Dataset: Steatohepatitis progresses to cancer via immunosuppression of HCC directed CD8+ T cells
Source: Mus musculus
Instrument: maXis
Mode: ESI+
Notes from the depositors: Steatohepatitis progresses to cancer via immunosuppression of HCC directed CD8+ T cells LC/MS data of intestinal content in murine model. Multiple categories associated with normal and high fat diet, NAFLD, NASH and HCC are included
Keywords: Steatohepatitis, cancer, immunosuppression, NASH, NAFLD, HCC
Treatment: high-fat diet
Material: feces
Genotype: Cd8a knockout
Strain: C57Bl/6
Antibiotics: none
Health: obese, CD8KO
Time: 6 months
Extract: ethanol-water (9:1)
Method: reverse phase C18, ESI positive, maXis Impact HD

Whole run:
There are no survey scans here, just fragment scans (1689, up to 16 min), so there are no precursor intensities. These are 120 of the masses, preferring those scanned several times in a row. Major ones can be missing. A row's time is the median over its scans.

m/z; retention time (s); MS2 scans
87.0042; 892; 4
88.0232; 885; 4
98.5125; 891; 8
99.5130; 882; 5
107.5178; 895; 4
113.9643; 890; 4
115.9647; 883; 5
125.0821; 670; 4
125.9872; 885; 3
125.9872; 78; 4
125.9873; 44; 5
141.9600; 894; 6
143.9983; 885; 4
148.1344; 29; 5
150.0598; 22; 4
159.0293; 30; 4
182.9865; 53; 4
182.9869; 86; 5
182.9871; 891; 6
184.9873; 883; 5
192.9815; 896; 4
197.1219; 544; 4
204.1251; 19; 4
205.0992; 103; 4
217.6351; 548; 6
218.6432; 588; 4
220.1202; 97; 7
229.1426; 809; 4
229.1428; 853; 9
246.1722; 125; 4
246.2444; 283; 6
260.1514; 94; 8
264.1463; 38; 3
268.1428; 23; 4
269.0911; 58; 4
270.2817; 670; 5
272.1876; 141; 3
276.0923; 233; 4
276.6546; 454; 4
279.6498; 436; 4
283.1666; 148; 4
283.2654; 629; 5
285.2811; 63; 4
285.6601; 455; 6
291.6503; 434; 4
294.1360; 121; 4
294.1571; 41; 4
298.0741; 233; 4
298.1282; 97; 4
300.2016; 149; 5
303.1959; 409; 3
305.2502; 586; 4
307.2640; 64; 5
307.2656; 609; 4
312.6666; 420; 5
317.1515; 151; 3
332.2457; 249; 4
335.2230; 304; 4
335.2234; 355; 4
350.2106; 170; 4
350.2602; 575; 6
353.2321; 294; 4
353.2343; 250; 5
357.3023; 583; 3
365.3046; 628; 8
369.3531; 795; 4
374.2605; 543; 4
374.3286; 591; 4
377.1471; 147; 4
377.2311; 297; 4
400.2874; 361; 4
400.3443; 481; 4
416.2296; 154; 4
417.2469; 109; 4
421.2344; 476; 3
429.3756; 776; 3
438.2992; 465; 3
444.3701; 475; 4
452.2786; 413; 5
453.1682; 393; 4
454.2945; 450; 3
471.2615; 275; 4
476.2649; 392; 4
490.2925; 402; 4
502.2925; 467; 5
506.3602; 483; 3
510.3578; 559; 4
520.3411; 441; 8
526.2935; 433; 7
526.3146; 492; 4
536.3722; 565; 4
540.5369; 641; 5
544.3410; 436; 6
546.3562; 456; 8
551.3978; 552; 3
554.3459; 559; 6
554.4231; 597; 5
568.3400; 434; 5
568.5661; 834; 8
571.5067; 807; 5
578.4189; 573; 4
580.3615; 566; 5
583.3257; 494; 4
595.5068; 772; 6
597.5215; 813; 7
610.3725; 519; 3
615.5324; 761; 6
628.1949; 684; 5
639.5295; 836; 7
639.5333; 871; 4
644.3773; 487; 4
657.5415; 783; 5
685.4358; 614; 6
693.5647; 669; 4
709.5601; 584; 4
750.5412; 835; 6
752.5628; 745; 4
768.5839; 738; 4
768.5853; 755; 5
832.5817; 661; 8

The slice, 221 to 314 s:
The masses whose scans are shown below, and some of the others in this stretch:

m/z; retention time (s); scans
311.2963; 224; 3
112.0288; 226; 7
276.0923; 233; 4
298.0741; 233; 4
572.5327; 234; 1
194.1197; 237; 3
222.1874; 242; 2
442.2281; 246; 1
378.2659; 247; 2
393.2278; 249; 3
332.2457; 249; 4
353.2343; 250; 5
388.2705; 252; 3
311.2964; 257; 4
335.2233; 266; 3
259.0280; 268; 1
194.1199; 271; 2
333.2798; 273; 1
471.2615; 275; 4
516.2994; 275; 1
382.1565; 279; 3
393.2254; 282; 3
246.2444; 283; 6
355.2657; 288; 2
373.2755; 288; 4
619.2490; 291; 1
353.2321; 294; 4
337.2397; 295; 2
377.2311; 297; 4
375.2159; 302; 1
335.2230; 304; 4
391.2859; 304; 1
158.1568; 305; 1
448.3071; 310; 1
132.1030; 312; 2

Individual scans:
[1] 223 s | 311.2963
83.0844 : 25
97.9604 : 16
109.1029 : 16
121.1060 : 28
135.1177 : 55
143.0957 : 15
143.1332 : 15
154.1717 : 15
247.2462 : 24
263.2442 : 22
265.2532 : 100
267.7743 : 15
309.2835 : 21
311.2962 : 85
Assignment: Probably FA 18:1 ethyl ester, C20H38O2, as [M+H]+. Confidence 0.88.
Peak assignments: 311.2962 precursor | 265.2532 C18H33O+ (loss of C2H6O) | 247.2462 C18H31+ | 135.1177 C10H15+ | 109.1029 C8H13+ | 83.0844 C6H11+

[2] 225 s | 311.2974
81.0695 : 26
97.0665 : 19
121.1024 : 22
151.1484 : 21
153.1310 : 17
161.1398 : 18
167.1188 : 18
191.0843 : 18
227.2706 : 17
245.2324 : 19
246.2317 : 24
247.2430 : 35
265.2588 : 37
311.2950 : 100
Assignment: Best ion formula, uncertain: C20H39O2+. Some main peaks are unassigned, so the spectrum may be mixed.

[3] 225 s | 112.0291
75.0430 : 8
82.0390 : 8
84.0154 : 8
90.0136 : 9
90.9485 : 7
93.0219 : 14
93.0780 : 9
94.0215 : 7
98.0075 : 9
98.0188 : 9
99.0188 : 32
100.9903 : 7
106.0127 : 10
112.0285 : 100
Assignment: No annotation.

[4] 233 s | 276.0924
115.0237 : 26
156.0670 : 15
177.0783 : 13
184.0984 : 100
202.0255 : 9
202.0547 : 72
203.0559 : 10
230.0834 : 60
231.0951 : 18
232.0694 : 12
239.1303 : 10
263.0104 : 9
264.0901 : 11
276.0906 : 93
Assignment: No confident match or formula.

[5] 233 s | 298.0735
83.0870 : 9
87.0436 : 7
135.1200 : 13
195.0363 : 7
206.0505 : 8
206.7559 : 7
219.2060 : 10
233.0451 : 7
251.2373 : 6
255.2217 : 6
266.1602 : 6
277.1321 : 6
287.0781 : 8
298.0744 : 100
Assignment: Fragments with one fitting formula: 87.0436 C4H7O2+, 83.0870 C6H11+.

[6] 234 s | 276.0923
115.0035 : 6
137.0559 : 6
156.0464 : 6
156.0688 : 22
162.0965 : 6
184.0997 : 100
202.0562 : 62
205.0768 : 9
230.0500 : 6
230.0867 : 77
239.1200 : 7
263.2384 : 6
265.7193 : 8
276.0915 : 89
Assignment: Precursor loses CH2O2 to 230.0867. Fragments with one fitting formula: 115.0035 C4H3O4+. Candidate ion formulas, none certain: C11H18NO5S+, score 0.25.

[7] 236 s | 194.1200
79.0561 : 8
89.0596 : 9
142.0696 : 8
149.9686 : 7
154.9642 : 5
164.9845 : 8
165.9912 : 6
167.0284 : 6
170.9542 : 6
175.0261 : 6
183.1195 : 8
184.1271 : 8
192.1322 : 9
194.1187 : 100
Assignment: Best ion formula, uncertain: C11H16NO2+. This scan alone may not settle the call.

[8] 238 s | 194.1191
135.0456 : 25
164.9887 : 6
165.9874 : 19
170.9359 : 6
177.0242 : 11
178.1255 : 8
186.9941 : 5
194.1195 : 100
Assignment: Composition C11H16NO2+; not identified further. This scan alone may not settle the call.

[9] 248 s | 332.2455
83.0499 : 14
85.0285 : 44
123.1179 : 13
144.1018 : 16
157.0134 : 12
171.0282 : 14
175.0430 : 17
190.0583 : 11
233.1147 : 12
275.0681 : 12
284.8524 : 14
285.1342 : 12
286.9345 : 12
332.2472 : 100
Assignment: acylcarnitine; CAR 10:0;O; C17H33NO5; [M+H]+.
Peak assignments: 332.2472 precursor | 144.1018 C7H14NO2+ | 123.1179 C9H15+ | 85.0285 C4H5O2+ | 83.0499 C5H7O+

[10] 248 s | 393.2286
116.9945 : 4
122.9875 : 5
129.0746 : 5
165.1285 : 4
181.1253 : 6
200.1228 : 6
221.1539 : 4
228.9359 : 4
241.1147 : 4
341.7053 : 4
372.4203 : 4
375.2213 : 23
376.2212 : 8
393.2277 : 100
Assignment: Best ion formula, uncertain: C20H34NaO6+.

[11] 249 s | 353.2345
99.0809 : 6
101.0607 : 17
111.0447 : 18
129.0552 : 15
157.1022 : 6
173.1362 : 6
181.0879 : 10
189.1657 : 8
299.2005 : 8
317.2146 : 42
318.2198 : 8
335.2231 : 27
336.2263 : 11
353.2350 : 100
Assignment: Ion C20H33O5+, likely [M+H]+ of C20H32O5; structure open. Confidence 0.74.
Peak assignments: 353.2350 precursor | 335.2231 C20H31O4+ (loss of H2O) | 317.2146 C20H29O3+ (loss of 2 H2O) | 299.2005 C20H27O2+ (loss of 3 H2O) | 189.1657 C14H21+ | 181.0879 C10H13O3+ | 157.1022 C12H13+ | 129.0552 C6H9O3+ | 111.0447 C6H7O2+ | 101.0607 C5H9O2+ | 99.0809 C6H11O+
Structure candidates, most likely first: PGI2, CCCCCC(O)C=CC1C(O)CC2OC(=CCCCC(=O)O)CC21 as [M+H]+, p=0.17 | 6-keto-PGF1a, CCCCCC(O)C=CC1C(O)CC(O)C1CC(=O)CCCCC(=O)O as [M+H-H2O]+, p=0.10 | something else, p=0.73

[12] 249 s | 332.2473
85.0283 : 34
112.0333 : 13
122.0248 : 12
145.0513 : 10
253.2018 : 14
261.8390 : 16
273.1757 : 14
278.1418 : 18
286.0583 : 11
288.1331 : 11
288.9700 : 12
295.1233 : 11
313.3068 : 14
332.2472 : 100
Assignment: Precursor loses C3H9N to 273.1757.

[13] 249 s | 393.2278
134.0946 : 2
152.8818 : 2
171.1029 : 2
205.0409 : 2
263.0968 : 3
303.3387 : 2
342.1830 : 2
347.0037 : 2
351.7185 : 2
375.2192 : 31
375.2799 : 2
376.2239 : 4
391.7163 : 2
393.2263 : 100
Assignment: Tentatively 6-keto-PGF1a, CCCCCC(O)C=CC1C(O)CC(O)C1CC(=O)CCCCC(=O)O (C20H34O6, [M+Na]+). This scan alone may not settle the call. Confidence 0.51.
Peak assignments: 393.2263 precursor | 375.2192 C20H32NaO5+ (loss of H2O) | 171.1029 C9H15O3+
Structure candidates for C20H34O6 [M+Na]+, most likely first: 6-keto-PGF1a, CCCCCC(O)C=CC1C(O)CC(O)C1CC(=O)CCCCC(=O)O, p=0.51 | something else, p=0.49

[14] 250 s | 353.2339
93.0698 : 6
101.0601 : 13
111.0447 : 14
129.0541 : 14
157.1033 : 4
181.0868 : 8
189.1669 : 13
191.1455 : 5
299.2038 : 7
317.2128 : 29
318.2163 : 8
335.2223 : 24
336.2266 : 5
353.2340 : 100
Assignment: Composition C20H33O5+; not identified further. Confidence 1.00.
Peak assignments: 353.2340 precursor | 335.2223 C20H31O4+ (loss of H2O) | 317.2128 C20H29O3+ (loss of 2 H2O) | 299.2038 C20H27O2+ (loss of 3 H2O) | 191.1455 C13H19O+ | 189.1669 C14H21+ | 181.0868 C10H13O3+ | 157.1033 C12H13+ | 129.0541 C6H9O3+ | 111.0447 C6H7O2+ | 101.0601 C5H9O2+ | 93.0698 C7H9+

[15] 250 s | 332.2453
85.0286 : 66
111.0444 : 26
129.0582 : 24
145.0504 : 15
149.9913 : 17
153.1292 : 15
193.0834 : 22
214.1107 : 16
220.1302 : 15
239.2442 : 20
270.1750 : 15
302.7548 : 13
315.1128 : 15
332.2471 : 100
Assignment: Candidate ion formulas, none certain: C17H34NO5+, score 0.25.

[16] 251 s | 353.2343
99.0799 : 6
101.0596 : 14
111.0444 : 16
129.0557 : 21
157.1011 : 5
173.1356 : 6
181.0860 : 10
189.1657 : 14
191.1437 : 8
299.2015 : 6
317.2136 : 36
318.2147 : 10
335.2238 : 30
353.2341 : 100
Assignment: Ion C20H33O5+, likely [M+H]+ of C20H32O5; structure open. Confidence 0.75.
Peak assignments: 353.2341 precursor | 335.2238 C20H31O4+ (loss of H2O) | 317.2136 C20H29O3+ (loss of 2 H2O) | 299.2015 C20H27O2+ (loss of 3 H2O) | 191.1437 C13H19O+ | 189.1657 C14H21+ | 181.0860 C10H13O3+ | 157.1011 C12H13+ | 129.0557 C6H9O3+ | 111.0444 C6H7O2+ | 101.0596 C5H9O2+ | 99.0799 C6H11O+
Structure candidates, most likely first: PGI2, CCCCCC(O)C=CC1C(O)CC2OC(=CCCCC(=O)O)CC21 as [M+H]+, p=0.17 | 6-keto-PGF1a, CCCCCC(O)C=CC1C(O)CC(O)C1CC(=O)CCCCC(=O)O as [M+H-H2O]+, p=0.10 | something else, p=0.73

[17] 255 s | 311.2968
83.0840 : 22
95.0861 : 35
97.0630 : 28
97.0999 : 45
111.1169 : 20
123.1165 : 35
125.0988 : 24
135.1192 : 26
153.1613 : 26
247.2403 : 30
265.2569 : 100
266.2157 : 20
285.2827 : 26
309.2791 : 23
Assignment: Precursor loses C2H6O to 265.2569. Fragments with one fitting formula: 111.1169 C8H15+.

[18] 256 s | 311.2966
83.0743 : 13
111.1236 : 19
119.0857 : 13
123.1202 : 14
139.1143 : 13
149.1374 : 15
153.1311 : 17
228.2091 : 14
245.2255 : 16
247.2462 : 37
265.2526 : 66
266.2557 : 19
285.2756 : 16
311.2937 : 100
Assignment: Ion C20H39O2+, likely [M+H]+ of C20H38O2; structure open.

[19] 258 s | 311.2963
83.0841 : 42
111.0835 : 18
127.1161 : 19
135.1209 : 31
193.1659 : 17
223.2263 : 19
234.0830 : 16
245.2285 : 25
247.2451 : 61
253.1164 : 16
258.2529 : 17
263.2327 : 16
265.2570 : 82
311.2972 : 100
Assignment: Ion C20H39O2+, likely [M+H]+ of C20H38O2; structure open. Some main peaks are unassigned, so the spectrum may be mixed.

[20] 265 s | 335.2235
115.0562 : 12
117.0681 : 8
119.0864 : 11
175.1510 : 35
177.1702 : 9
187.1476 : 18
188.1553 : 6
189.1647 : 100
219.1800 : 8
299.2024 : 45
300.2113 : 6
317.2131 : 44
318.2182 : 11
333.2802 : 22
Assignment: Tentatively PGI2, CCCCCC(O)C=CC1C(O)CC2OC(=CCCCC(=O)O)CC21 (C20H32O5, [M+H-H2O]+). Confidence 0.66.
Peak assignments: 317.2131 C20H29O3+ (loss of H2O) | 299.2024 C20H27O2+ (loss of 2 H2O) | 189.1647 C14H21+ | 187.1476 C14H19+ | 175.1510 C13H19+ | 119.0864 C9H11+ | 115.0562 C9H7+
Structure candidates for C20H32O5 [M+H-H2O]+, most likely first: PGI2, CCCCCC(O)C=CC1C(O)CC2OC(=CCCCC(=O)O)CC21, p=0.66 | something else, p=0.34

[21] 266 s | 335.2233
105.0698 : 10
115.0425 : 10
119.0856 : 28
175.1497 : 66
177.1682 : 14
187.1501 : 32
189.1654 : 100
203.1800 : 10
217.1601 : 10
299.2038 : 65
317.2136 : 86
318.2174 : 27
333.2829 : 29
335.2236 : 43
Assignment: Composition C20H31O4+; not identified further. Confidence 1.00.
Peak assignments: 335.2236 precursor | 317.2136 C20H29O3+ (loss of H2O) | 299.2038 C20H27O2+ (loss of 2 H2O) | 217.1601 C15H21O+ | 203.1800 C15H23+ | 189.1654 C14H21+ | 187.1501 C14H19+ | 175.1497 C13H19+ | 119.0856 C9H11+ | 105.0698 C8H9+

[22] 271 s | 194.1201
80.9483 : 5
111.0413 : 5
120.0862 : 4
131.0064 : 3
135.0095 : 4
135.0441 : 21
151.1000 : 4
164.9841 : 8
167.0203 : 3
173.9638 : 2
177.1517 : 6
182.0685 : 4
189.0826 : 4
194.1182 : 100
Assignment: Composition C11H16NO2+; not identified further. This scan alone may not settle the call.

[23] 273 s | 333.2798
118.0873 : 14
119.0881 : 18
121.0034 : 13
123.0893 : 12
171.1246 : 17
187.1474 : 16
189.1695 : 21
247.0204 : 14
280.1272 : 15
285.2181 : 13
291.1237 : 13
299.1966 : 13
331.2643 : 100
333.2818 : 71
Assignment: Best ion formula, uncertain: C22H37O2+. Some main peaks are unassigned, so the spectrum may be mixed.

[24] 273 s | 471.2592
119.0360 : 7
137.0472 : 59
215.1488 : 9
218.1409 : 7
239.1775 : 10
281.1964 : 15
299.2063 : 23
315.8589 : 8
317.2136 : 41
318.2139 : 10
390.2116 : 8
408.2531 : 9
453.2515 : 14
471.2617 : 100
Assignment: Precursor loses H2O to 453.2515.

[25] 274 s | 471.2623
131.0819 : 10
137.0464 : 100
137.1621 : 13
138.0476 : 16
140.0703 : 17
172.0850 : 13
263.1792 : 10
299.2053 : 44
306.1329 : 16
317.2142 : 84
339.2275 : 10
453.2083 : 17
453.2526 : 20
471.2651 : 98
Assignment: Precursor loses H2O to 453.2526. Candidate ion formulas, none certain: C25H35N4O5+, score 0.14.

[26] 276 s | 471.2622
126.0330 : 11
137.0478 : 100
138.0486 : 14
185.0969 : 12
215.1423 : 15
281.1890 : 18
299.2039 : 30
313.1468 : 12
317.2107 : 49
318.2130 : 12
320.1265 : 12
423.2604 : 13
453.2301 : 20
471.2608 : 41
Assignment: Precursor loses CH4S to 423.2604.

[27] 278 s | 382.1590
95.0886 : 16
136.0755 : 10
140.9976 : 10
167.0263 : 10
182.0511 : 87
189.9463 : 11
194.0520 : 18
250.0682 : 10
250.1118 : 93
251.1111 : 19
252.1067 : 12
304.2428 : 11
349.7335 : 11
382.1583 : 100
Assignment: Best ion formula, uncertain: C16H24N5O4S+. This scan alone may not settle the call. Confidence 0.72.
Peak assignments: 382.1583 precursor | 252.1067 C13H18NO2S+ | 250.0682 C11H12N3O2S+ | 136.0755 C8H10NO+
Structure candidates for C16H23N5O4S [M+H]+, most likely first: CSc1nc(NCC=C(C)C)c2ncn(C3OC(CO)C(O)C3O)c2n1, p=0.27 | C=C(C)CCNc1nc(SC)nc2c1ncn2C1OC(CO)C(O)C1O, p=0.03 | CSc1nc2c(NCC=C(C)C)ncnc2n1C1OC(CO)C(O)C1O, p=0.03 | something else, p=0.67

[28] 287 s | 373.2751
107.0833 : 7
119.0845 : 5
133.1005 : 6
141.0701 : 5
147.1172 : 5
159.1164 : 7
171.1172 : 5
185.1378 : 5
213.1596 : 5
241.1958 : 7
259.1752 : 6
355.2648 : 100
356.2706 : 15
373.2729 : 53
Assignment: Composition C24H37O3+; not identified further. Confidence 0.97. Likely class: Steroids and steroid derivatives.
Peak assignments: 373.2729 precursor | 355.2648 C24H35O2+ (loss of H2O) | 241.1958 C18H25+ | 171.1172 C13H15+ | 159.1164 C12H15+ | 147.1172 C11H15+ | 141.0701 C11H9+ | 133.1005 C10H13+ | 119.0845 C9H11+

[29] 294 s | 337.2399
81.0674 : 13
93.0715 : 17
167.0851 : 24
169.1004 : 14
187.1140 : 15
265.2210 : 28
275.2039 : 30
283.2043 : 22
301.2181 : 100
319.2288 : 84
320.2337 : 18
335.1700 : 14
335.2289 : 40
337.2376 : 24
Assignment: Composition C20H33O4+; not identified further. Confidence 0.98.
Peak assignments: 337.2376 precursor | 319.2288 C20H31O3+ (loss of H2O) | 301.2181 C20H29O2+ (loss of 2 H2O) | 283.2043 C20H27O+ (loss of 3 H2O) | 275.2039 C18H27O2+ (loss of C2H6O2) | 169.1004 C13H13+ | 167.0851 C13H11+ | 93.0715 C7H9+

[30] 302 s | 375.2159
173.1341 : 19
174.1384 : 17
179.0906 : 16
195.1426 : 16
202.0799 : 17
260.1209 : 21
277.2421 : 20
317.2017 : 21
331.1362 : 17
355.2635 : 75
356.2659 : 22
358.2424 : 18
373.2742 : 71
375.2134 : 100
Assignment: Best ion formula, uncertain: C20H32NaO5+. Another ion of the same compound would help confirm this. Some main peaks are unassigned, so the spectrum may be mixed.

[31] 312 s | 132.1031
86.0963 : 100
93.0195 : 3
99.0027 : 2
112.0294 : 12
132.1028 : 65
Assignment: Ion C6H14NO2+, likely [M+H]+ of C6H13NO2; structure open. Confidence 0.98. Likely class: Carboxylic acids and derivatives.
Peak assignments: 132.1028 precursor | 86.0963 C5H12N+ (loss of CH2O2)
Structure candidates for C6H13NO2 [M+H]+, most likely first: 2-(propylamino)propanoic acid, CCCNC(C)C(=O)O, p=0.07 | Leucine, CC(C)CC(N)C(=O)O, p=0.07 | something else, p=0.86

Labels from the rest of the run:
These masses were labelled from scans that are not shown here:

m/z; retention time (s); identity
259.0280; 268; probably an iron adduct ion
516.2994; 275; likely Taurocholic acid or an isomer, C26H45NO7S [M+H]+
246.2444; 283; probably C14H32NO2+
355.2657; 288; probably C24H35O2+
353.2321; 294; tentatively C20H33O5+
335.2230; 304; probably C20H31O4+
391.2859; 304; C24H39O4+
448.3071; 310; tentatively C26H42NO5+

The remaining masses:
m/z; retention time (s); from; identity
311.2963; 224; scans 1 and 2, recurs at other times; likely FA 18:1 ethyl ester, C20H38O2 [M+H]+ (perhaps background, or a peak's tail)
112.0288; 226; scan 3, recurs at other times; not assigned (perhaps background, or a peak's tail)
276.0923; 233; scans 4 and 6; not assigned
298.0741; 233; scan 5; not assigned
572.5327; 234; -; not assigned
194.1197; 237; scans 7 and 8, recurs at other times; tentatively C11H16NO2+ (perhaps background, or a peak's tail)
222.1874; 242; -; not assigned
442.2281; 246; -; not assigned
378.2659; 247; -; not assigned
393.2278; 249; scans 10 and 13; tentatively 6-keto-PGF1a, C20H34O6 [M+Na]+
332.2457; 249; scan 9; CAR 10:0;O, C17H33NO5 [M+H]+
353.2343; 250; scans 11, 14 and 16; probably C20H32O5 [M+H]+
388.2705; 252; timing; probably [M+NH4]+ of the molecule that gives 393.2278 (tentatively 6-keto-PGF1a)
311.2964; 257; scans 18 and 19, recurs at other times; probably C20H38O2 [M+H]+ (perhaps background, or a peak's tail)
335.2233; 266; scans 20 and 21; tentatively PGI2, C20H32O5 [M+H-H2O]+
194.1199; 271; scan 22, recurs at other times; probably C11H16NO2+ (perhaps background, or a peak's tail)
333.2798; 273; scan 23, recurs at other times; tentatively C22H37O2+ (the spectrum may be mixed) (perhaps background, or a peak's tail)
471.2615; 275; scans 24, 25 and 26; not assigned
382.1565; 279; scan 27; tentatively C16H24N5O4S+
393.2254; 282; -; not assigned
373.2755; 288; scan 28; C24H37O3+
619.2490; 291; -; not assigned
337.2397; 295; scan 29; C20H33O4+
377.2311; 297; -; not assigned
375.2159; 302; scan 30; tentatively C20H32NaO5+ (the spectrum may be mixed)
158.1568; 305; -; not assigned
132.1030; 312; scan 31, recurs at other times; probably C6H13NO2 [M+H]+ (perhaps background, or a peak's tail)

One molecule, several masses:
- At 249 s, 2 masses probably come from one molecule, tentatively 6-keto-PGF1a (C20H34O6): 393.2278 [M+Na]+ and 388.2705 [M+NH4]+.